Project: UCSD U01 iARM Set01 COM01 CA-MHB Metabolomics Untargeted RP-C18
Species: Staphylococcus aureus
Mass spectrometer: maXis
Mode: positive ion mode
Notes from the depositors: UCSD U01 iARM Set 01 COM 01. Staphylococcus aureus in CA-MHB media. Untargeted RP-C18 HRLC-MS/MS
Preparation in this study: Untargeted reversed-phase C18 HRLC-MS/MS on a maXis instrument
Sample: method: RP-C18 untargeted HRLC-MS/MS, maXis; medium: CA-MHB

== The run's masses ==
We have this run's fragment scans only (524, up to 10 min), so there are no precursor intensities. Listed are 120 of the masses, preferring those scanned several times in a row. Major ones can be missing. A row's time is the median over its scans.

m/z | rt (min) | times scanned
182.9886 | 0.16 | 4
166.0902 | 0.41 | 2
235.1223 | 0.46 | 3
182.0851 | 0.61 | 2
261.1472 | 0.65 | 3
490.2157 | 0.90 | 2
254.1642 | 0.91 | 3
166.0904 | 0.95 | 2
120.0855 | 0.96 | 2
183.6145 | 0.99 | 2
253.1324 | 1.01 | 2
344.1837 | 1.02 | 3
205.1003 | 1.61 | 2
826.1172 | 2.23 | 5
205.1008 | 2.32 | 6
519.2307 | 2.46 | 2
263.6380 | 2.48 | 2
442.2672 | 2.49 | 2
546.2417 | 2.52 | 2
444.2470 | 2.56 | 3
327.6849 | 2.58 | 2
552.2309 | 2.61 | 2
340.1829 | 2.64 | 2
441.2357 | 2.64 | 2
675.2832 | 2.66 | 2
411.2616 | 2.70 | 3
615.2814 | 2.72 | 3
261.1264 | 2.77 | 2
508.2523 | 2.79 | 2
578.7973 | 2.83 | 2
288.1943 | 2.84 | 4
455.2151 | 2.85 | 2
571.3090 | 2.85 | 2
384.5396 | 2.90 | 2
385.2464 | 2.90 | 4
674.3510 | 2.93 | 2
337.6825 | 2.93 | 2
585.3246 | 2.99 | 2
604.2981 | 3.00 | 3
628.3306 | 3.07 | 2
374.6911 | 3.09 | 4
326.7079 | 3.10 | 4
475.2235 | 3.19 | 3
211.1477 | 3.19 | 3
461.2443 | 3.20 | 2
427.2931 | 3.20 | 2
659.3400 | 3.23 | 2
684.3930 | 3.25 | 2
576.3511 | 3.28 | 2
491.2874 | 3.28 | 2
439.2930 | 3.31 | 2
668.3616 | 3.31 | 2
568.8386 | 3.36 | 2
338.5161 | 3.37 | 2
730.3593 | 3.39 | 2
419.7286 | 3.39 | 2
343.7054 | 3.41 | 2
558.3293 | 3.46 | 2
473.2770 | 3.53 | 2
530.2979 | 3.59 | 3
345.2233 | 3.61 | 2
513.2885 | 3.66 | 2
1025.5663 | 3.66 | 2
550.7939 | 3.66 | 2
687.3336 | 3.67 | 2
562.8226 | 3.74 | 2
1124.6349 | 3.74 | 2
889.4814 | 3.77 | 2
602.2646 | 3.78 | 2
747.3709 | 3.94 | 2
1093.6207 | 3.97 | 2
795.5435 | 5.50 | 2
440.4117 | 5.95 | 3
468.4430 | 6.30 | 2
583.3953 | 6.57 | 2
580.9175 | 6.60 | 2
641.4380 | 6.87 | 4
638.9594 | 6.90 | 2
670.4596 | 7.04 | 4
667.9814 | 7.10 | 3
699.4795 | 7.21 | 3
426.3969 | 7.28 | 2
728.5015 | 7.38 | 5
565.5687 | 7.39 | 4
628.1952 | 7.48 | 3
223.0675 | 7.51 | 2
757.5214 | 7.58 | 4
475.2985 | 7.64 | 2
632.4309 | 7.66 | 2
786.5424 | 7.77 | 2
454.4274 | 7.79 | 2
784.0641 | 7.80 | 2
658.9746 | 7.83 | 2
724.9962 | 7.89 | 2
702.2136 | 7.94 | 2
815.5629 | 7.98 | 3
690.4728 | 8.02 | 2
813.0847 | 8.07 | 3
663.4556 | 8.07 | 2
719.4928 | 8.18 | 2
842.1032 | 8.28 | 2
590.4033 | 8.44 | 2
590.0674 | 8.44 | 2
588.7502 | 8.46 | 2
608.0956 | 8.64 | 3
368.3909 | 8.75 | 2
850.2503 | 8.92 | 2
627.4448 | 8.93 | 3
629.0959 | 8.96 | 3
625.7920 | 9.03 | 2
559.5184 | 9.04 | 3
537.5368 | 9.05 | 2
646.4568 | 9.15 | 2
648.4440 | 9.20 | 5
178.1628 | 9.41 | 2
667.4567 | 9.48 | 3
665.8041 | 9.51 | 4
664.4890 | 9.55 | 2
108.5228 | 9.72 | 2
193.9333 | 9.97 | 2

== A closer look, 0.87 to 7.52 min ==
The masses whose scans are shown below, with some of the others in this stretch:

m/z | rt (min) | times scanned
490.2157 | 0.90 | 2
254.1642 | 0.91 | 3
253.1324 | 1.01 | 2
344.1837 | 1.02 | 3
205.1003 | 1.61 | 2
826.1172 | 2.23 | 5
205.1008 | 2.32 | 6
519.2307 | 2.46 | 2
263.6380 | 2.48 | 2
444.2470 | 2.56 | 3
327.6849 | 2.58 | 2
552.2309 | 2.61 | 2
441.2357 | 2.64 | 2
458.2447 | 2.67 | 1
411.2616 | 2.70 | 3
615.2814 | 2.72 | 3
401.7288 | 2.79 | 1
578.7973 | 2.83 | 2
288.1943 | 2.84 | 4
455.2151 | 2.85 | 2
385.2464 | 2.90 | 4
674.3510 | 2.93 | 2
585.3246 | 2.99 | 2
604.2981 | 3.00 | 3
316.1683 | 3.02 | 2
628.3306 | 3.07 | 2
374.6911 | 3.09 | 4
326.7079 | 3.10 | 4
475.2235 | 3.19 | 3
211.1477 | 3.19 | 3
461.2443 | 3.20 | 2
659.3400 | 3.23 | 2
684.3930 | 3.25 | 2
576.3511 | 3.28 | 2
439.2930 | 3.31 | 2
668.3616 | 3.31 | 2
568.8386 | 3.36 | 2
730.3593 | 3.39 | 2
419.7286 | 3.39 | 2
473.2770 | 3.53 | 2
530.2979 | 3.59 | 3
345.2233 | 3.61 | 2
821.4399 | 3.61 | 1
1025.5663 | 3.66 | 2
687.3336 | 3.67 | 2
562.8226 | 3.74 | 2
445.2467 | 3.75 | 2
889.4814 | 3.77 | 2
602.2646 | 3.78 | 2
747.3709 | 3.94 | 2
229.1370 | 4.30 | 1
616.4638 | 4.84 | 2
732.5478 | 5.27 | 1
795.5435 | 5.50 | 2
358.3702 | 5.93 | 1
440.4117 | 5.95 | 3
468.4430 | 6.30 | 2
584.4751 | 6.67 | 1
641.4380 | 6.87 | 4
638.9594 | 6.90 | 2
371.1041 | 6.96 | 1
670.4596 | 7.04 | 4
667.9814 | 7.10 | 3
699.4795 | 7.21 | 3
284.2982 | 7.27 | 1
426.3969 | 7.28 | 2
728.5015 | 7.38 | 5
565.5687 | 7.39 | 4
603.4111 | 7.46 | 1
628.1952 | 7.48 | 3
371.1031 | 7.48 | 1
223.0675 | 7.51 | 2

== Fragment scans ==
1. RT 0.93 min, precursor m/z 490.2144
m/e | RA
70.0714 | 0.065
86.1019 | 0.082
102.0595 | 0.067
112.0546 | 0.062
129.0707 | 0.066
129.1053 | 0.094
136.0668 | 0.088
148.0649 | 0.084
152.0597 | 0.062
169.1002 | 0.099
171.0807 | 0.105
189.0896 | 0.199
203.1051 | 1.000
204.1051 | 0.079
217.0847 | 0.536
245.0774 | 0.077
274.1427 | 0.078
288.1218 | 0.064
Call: Tentative composition C19H32N5O10+.
Peak formulas, by exact mass: 129.0707 C10H9+; 169.1002 C13H13+; 171.0807 C12H11O+; 245.0774 C9H13N2O6+; 288.1218 C16H18NO4+

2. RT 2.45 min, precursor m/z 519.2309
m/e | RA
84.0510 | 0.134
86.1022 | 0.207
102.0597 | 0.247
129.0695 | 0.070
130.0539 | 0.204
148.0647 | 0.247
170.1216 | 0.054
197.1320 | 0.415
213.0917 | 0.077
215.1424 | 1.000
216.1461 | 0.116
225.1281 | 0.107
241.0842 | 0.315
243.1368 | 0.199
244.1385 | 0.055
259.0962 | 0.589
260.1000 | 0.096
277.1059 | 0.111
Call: C21H35N4O11+; most likely C21H34N4O11 as [M+H]+. No structure assigned. Class: Polypeptides. This scan alone may not settle the call.
Possible structures for C21H34N4O11 [M+H]+ (probability): CC(C)CC(NC(=O)C(N)CCC(=O)O)C(=O)NC(CCC(=O)O)C(=O)NC(CCC(=O)O)C(=O)O (in silico), p=0.13; none of these, p=0.87
Peak formulas, by exact mass: 129.0695 C10H9+; 197.1320 C15H17+; 213.0917 C14H13O2+; 215.1424 C15H19O+; 225.1281 C16H17O+

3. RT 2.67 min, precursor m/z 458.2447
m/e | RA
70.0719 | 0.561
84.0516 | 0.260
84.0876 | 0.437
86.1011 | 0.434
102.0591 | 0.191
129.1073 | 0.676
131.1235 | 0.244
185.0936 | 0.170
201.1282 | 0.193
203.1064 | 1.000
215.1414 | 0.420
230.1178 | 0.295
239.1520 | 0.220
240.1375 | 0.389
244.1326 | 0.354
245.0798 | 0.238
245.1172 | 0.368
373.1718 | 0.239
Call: No annotation.

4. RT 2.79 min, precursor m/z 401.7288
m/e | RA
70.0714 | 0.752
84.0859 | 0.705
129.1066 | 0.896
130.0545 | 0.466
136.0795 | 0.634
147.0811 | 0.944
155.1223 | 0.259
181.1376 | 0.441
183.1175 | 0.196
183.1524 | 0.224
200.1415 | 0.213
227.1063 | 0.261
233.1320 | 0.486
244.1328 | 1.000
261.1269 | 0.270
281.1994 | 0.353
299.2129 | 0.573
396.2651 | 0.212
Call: Not annotated.

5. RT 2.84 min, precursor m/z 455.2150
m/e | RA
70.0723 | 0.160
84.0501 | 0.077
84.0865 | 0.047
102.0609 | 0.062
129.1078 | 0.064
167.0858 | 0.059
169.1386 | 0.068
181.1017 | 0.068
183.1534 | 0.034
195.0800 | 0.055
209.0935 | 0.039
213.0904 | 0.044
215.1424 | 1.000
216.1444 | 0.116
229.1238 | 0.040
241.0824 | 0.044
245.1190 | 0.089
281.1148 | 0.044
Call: C20H31N4O8+; most likely C20H30N4O8 as [M+H]+. No structure assigned. This scan alone may not settle the call.
Possible structures for C20H30N4O8 [M+H]+ (probability): CC(C)C(NC(=O)C1CCCN1C(=O)C(CCC(=O)O)NC(=O)C1CCC(=O)N1)C(=O)O (in silico), p=0.13; none of these, p=0.87
Peak formulas, by exact mass: 167.0858 C13H11+; 181.1017 C14H13+; 195.0800 C14H11O+; 213.0904 C14H13O2+; 215.1424 C15H19O+; 229.1238 C15H17O2+; 241.0824 C10H13N2O5+; 245.1190 C15H17O3+; 281.1148 C13H17N2O5+

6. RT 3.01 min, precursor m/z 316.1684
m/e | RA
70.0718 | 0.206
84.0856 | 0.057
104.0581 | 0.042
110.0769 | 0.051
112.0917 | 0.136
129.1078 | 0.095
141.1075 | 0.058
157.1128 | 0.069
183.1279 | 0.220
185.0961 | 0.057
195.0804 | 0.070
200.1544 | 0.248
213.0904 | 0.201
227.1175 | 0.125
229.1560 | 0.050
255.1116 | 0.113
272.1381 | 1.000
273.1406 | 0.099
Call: Ranked ion formulas (unconfirmed): C17H22N3O3+ 0.10.

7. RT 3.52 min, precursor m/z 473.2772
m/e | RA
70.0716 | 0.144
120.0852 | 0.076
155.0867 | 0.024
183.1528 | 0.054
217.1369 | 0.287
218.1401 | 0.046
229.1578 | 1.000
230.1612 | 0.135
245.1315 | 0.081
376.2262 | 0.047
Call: C25H37N4O5+; most likely C25H36N4O5 as [M+H]+. No structure assigned. Class: Polypeptides.
Possible structures for C25H36N4O5 [M+H]+ (probability): CCC(C)C(NC(=O)C1CCCN1C(=O)C(Cc1ccccc1)NC(=O)C1CCCN1)C(=O)O (in silico), p=0.19; CC(C)CC(NC(=O)C1CCCN1C(=O)C(Cc1ccccc1)NC(=O)C1CCCN1)C(=O)O (in silico), p=0.03; none of these, p=0.78
Peak formulas, by exact mass: 229.1578 C16H21O+; 245.1315 C19H17+

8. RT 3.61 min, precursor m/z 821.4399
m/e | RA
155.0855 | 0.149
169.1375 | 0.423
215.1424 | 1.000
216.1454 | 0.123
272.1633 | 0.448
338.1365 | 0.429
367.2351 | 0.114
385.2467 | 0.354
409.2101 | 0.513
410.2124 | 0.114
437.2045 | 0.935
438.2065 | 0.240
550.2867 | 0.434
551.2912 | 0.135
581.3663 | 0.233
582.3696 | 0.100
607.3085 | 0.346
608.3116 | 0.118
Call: C38H61N8O12+; most likely C38H60N8O12 as [M+H]+. No structure assigned. Class: Polypeptides.
Possible structures for C38H60N8O12 [M+H]+ (probability): CC(C)CC(NC(=O)C(NC(=O)C1CCCN1C(=O)C(CCC(=O)O)NC(=O)C1CCC(=O)N1)C(C)C)C(=O)NCC(=O)N1CCCC1C(=O)NC(C(=O)O)C(C)C (in silico), p=0.20; none of these, p=0.80
Peak formulas, by exact mass: 155.0855 C12H11+; 215.1424 C15H19O+

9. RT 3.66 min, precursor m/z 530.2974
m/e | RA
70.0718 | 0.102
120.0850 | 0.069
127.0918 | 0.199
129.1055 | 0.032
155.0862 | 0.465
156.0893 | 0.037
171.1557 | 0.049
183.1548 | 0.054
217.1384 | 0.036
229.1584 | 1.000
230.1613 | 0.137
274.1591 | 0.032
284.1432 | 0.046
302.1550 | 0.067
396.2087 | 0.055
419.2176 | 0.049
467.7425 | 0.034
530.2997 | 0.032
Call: C27H40N5O6+; most likely C27H39N5O6 as [M+H]+. No structure assigned. Class: Polypeptides.
Possible structures for C27H39N5O6 [M+H]+ (probability): CCC(C)C(NC(=O)C1CCCN1C(=O)C(Cc1ccccc1)NC(=O)C1CCCN1C(=O)CN)C(=O)O, p=0.49; CC(C)CC(NC(=O)C1CCCN1C(=O)C(Cc1ccccc1)NC(=O)C1CCCN1C(=O)CN)C(=O)O, p=0.21; none of these, p=0.30
Peak formulas, by exact mass: 155.0862 C12H11+; 229.1584 C16H21O+; 284.1432 C21H18N+; 396.2087 C26H26N3O+; 419.2176 C22H31N2O6+; 530.2997 C27H40N5O6+ precursor

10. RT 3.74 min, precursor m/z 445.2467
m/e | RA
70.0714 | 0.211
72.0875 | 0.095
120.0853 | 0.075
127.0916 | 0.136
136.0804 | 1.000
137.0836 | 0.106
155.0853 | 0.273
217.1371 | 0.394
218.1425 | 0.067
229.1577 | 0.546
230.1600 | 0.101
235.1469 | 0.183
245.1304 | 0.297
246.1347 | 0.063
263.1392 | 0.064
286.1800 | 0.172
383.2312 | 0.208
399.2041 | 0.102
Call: Precursor loses C2H6O to 399.2041.

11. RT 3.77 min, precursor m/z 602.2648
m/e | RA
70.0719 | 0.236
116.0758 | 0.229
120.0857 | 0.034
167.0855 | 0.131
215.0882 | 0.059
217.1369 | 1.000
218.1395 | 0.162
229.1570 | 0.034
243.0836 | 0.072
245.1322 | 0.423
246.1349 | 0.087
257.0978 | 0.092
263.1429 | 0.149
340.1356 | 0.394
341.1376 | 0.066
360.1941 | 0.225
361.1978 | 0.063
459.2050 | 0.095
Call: C29H40N5O7S+; most likely C29H39N5O7S as [M+H]+. No structure assigned.
Possible structures for C29H39N5O7S [M+H]+ (probability): CSCCC(NC(=O)C1CCC(=O)N1)C(=O)N1CCCC1C(=O)NC(Cc1ccccc1)C(=O)N1CCCC1C(=O)O (in silico), p=0.22; none of these, p=0.78
Peak formulas, by exact mass: 217.1369 C10H21N2OS+; 243.0836 C15H15OS+

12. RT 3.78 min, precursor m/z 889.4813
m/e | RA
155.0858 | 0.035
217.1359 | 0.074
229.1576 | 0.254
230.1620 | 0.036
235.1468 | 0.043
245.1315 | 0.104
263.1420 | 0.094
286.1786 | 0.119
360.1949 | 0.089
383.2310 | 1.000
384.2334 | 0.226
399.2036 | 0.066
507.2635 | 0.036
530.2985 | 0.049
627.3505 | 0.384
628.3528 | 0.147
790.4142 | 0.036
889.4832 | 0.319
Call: [M+H]+ of C46H64N8O10; a weak lead is CCC(C)C(NC(=O)C1CCCN1C(=O)CNC(=O)C1CCCN1C(=O)C(Cc1ccccc1)NC(=O)C1CCCN1C(=O)C(Cc1ccc(O)cc1)NC(=O)C(N)C(C)C)C(=O)O or something close to it. Class: Carboxylic acids and derivatives.
Possible structures for C46H64N8O10 [M+H]+ (probability): CCC(C)C(NC(=O)C1CCCN1C(=O)CNC(=O)C1CCCN1C(=O)C(Cc1ccccc1)NC(=O)C1CCCN1C(=O)C(Cc1ccc(O)cc1)NC(=O)C(N)C(C)C)C(=O)O, p=0.38; none of these, p=0.62
Peak formulas, by exact mass: 235.1468 C18H19+; 889.4832 C46H65N8O10+ precursor

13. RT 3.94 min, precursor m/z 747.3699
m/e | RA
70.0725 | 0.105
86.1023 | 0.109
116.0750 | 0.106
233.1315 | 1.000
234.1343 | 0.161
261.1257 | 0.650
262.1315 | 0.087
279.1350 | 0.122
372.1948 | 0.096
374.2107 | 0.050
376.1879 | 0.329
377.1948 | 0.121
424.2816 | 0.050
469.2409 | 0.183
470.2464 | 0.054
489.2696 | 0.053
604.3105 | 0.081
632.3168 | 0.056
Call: C39H51N6O9+; most likely C39H50N6O9 as [M+H]+. No structure assigned. Class: Polypeptides.
Peak formulas, by exact mass: 233.1315 C18H17+; 376.1879 C19H26N3O5+

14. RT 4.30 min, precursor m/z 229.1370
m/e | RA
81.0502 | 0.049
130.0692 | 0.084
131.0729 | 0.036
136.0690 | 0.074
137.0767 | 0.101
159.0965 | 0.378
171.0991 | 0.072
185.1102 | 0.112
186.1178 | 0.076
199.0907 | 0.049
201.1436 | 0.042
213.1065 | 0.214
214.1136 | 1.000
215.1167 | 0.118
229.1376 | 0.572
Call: Ranked ion formulas (unconfirmed): C11H21N2OS+ 0.40.

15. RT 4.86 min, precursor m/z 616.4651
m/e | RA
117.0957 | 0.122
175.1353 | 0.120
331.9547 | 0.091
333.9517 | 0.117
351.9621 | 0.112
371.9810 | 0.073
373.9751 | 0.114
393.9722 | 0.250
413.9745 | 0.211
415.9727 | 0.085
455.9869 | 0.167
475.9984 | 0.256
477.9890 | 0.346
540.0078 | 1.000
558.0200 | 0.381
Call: Tentative composition C30H66NO11+. This scan alone may not settle the call. Much of the strong signal is not assigned to this ion.

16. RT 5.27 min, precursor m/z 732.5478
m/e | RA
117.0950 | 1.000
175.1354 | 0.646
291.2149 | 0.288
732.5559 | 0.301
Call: Tentative composition C36H78NO13+.

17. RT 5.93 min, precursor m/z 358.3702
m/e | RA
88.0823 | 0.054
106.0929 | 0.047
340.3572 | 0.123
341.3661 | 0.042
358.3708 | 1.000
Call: Composition C22H48NO2+; not identified further.
Possible structures (probability): behenic-acid, CCCCCCCCCCCCCCCCCCCCCC(=O)O as [M+NH4]+, p=0.17; Stearyldiethanolamine, CCCCCCCCCCCCCCCCCCN(CCO)CCO as [M+H]+, p=0.05; none of these, p=0.78
Peak formulas, by exact mass: 340.3572 C22H46NO+; 358.3708 C22H48NO2+ precursor

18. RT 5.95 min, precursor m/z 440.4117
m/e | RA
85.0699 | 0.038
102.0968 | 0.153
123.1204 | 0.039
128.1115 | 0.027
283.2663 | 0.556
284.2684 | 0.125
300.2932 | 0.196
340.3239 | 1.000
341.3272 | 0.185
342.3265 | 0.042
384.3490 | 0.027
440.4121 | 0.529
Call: Composition C27H54NO3+; not identified further. This scan alone may not settle the call.

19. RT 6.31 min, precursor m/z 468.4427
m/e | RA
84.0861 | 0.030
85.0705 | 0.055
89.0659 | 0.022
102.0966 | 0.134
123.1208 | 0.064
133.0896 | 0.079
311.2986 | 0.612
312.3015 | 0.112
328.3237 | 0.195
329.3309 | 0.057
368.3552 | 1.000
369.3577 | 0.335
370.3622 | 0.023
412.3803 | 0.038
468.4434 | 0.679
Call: [M+H]+ of C29H57NO3; a weak lead is CCCCCCCCCCCCCCCCCC(=O)OCCN1C(C)(C)CC(O)CC1(C)C or something close to it. Class: Fatty Acyls.
Peak formulas, by exact mass: 328.3237 C20H42NO2+; 368.3552 C23H46NO2+; 468.4434 C29H58NO3+ precursor

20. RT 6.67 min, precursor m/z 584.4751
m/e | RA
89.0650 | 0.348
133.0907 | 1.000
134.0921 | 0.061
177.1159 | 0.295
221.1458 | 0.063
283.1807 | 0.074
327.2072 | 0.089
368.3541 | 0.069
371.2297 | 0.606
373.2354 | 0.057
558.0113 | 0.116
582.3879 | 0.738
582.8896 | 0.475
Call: Tentative composition C30H66NO9+. Much of the strong signal is not assigned to this ion.

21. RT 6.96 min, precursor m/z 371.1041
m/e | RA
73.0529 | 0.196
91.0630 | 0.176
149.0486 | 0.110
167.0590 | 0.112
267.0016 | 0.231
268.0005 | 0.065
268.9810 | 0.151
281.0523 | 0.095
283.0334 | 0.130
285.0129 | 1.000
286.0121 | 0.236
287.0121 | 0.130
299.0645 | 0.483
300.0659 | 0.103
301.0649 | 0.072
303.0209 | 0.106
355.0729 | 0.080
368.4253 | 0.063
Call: Reads as siloxane background ion.

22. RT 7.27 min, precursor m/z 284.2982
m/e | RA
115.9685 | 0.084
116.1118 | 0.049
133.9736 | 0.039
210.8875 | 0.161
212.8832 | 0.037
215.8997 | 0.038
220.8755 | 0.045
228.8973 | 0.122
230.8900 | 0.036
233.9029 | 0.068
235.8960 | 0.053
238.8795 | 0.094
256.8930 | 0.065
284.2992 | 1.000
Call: Reads as inorganic or metal-containing ion. This scan alone may not settle the call.

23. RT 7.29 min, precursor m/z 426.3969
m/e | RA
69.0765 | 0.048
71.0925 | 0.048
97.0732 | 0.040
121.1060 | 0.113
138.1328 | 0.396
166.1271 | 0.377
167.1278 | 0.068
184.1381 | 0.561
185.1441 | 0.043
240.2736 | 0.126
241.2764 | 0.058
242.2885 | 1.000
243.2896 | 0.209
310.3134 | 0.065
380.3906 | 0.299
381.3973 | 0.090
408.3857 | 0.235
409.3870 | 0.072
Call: Precursor loses H2O to 408.3857, CH2O2 to 380.3906.

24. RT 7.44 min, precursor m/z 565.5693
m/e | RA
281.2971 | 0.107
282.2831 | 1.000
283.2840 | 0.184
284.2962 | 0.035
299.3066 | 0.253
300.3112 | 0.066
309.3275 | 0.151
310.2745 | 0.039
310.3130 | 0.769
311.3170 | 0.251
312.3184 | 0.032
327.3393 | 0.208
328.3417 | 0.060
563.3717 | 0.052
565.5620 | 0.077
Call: Composition C36H73N2O2+; not identified further. Class: Fatty Acyls.
Peak formulas, by exact mass: 281.2971 C18H37N2+; 299.3066 C18H39N2O+; 309.3275 C20H41N2+; 310.3130 C20H40NO+; 327.3393 C20H43N2O+; 565.5620 C36H73N2O2+ precursor

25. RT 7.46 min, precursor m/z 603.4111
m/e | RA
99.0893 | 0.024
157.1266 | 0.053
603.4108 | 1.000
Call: Tentative composition C30H60NaO10+.

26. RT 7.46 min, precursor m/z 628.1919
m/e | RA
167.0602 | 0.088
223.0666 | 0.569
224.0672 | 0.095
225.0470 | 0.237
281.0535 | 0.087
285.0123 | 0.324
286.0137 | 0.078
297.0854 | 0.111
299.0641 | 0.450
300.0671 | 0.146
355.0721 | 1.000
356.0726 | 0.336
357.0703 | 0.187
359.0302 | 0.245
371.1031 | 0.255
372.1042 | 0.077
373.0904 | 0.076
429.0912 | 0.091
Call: Reads as siloxane background ion.

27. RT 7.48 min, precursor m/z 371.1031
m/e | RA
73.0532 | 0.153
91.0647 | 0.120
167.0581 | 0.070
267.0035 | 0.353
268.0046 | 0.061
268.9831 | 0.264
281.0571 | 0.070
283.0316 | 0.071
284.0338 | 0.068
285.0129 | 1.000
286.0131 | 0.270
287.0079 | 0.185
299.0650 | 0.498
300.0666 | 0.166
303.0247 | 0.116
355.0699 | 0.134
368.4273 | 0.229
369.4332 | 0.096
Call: Reads as siloxane background ion.

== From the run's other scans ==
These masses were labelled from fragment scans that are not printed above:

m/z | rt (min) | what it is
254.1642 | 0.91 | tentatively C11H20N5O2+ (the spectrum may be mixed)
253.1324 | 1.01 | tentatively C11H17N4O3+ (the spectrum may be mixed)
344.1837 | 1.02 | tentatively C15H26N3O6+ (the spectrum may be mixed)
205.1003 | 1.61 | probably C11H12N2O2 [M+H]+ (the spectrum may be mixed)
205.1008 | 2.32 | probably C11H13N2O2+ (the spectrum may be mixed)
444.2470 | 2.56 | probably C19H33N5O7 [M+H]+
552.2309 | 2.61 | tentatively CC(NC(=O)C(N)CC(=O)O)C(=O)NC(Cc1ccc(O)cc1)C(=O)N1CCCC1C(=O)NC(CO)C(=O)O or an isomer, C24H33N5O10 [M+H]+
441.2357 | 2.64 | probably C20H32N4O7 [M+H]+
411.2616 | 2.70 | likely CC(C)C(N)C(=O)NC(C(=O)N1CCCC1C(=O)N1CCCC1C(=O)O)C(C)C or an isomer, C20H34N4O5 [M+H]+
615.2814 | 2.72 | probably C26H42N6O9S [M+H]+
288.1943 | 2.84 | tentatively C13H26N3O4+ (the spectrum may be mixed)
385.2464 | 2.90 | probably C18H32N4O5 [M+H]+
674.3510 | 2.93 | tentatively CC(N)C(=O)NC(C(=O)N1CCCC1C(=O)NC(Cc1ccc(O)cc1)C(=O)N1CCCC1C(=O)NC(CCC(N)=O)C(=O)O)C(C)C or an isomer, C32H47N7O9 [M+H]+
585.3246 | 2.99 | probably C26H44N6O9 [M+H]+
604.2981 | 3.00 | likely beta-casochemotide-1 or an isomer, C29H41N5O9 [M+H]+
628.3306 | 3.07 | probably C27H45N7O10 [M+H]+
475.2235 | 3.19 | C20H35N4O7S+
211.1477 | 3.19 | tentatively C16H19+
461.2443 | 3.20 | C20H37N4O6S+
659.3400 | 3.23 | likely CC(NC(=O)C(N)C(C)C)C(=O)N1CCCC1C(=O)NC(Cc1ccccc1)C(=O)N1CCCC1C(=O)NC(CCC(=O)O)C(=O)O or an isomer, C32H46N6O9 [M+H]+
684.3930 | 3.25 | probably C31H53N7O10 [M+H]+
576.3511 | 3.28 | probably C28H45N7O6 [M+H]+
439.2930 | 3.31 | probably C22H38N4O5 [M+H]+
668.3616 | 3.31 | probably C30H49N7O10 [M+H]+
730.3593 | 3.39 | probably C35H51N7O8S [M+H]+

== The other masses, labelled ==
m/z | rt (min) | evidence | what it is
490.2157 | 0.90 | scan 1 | tentatively C19H32N5O10+
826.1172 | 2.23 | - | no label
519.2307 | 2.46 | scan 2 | probably C21H34N4O11 [M+H]+
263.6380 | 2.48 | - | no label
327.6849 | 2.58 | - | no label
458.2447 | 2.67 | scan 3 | no label
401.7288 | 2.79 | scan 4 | no label
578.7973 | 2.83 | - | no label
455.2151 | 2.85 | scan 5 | probably C20H30N4O8 [M+H]+
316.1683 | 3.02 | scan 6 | no label
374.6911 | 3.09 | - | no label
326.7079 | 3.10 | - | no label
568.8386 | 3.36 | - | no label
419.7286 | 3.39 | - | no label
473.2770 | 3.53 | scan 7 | probably C25H36N4O5 [M+H]+
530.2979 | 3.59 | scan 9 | probably C27H39N5O6 [M+H]+
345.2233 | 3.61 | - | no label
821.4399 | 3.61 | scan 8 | probably C38H60N8O12 [M+H]+
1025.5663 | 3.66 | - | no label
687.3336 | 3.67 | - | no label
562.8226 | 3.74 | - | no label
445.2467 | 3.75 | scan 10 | no label
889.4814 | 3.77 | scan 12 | tentatively CCC(C)C(NC(=O)C1CCCN1C(=O)CNC(=O)C1CCCN1C(=O)C(Cc1ccccc1)NC(=O)C1CCCN1C(=O)C(Cc1ccc(O)cc1)NC(=O)C(N)C(C)C)C(=O)O or an isomer, C46H64N8O10 [M+H]+
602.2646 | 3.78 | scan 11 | probably C29H39N5O7S [M+H]+
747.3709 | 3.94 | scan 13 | probably C39H50N6O9 [M+H]+
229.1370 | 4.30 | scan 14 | no label
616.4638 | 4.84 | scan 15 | tentatively C30H66NO11+ (the spectrum may be mixed)
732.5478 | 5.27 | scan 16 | tentatively C36H78NO13+
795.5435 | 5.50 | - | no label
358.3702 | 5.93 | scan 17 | C22H48NO2+
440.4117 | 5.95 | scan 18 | probably C27H54NO3+
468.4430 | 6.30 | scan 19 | tentatively CCCCCCCCCCCCCCCCCC(=O)OCCN1C(C)(C)CC(O)CC1(C)C or an isomer, C29H57NO3 [M+H]+, usually a lab contaminant
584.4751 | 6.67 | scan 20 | tentatively C30H66NO9+ (the spectrum may be mixed)
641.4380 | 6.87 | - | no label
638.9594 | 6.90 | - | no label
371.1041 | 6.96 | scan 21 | probably a siloxane background ion
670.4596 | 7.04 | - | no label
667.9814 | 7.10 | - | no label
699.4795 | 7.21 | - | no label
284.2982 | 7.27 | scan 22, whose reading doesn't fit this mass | no label
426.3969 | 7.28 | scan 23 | no label
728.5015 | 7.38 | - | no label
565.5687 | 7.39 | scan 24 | C36H73N2O2+
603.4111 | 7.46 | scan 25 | tentatively C30H60NaO10+
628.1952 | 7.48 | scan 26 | probably a siloxane background ion
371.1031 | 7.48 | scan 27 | probably a siloxane background ion
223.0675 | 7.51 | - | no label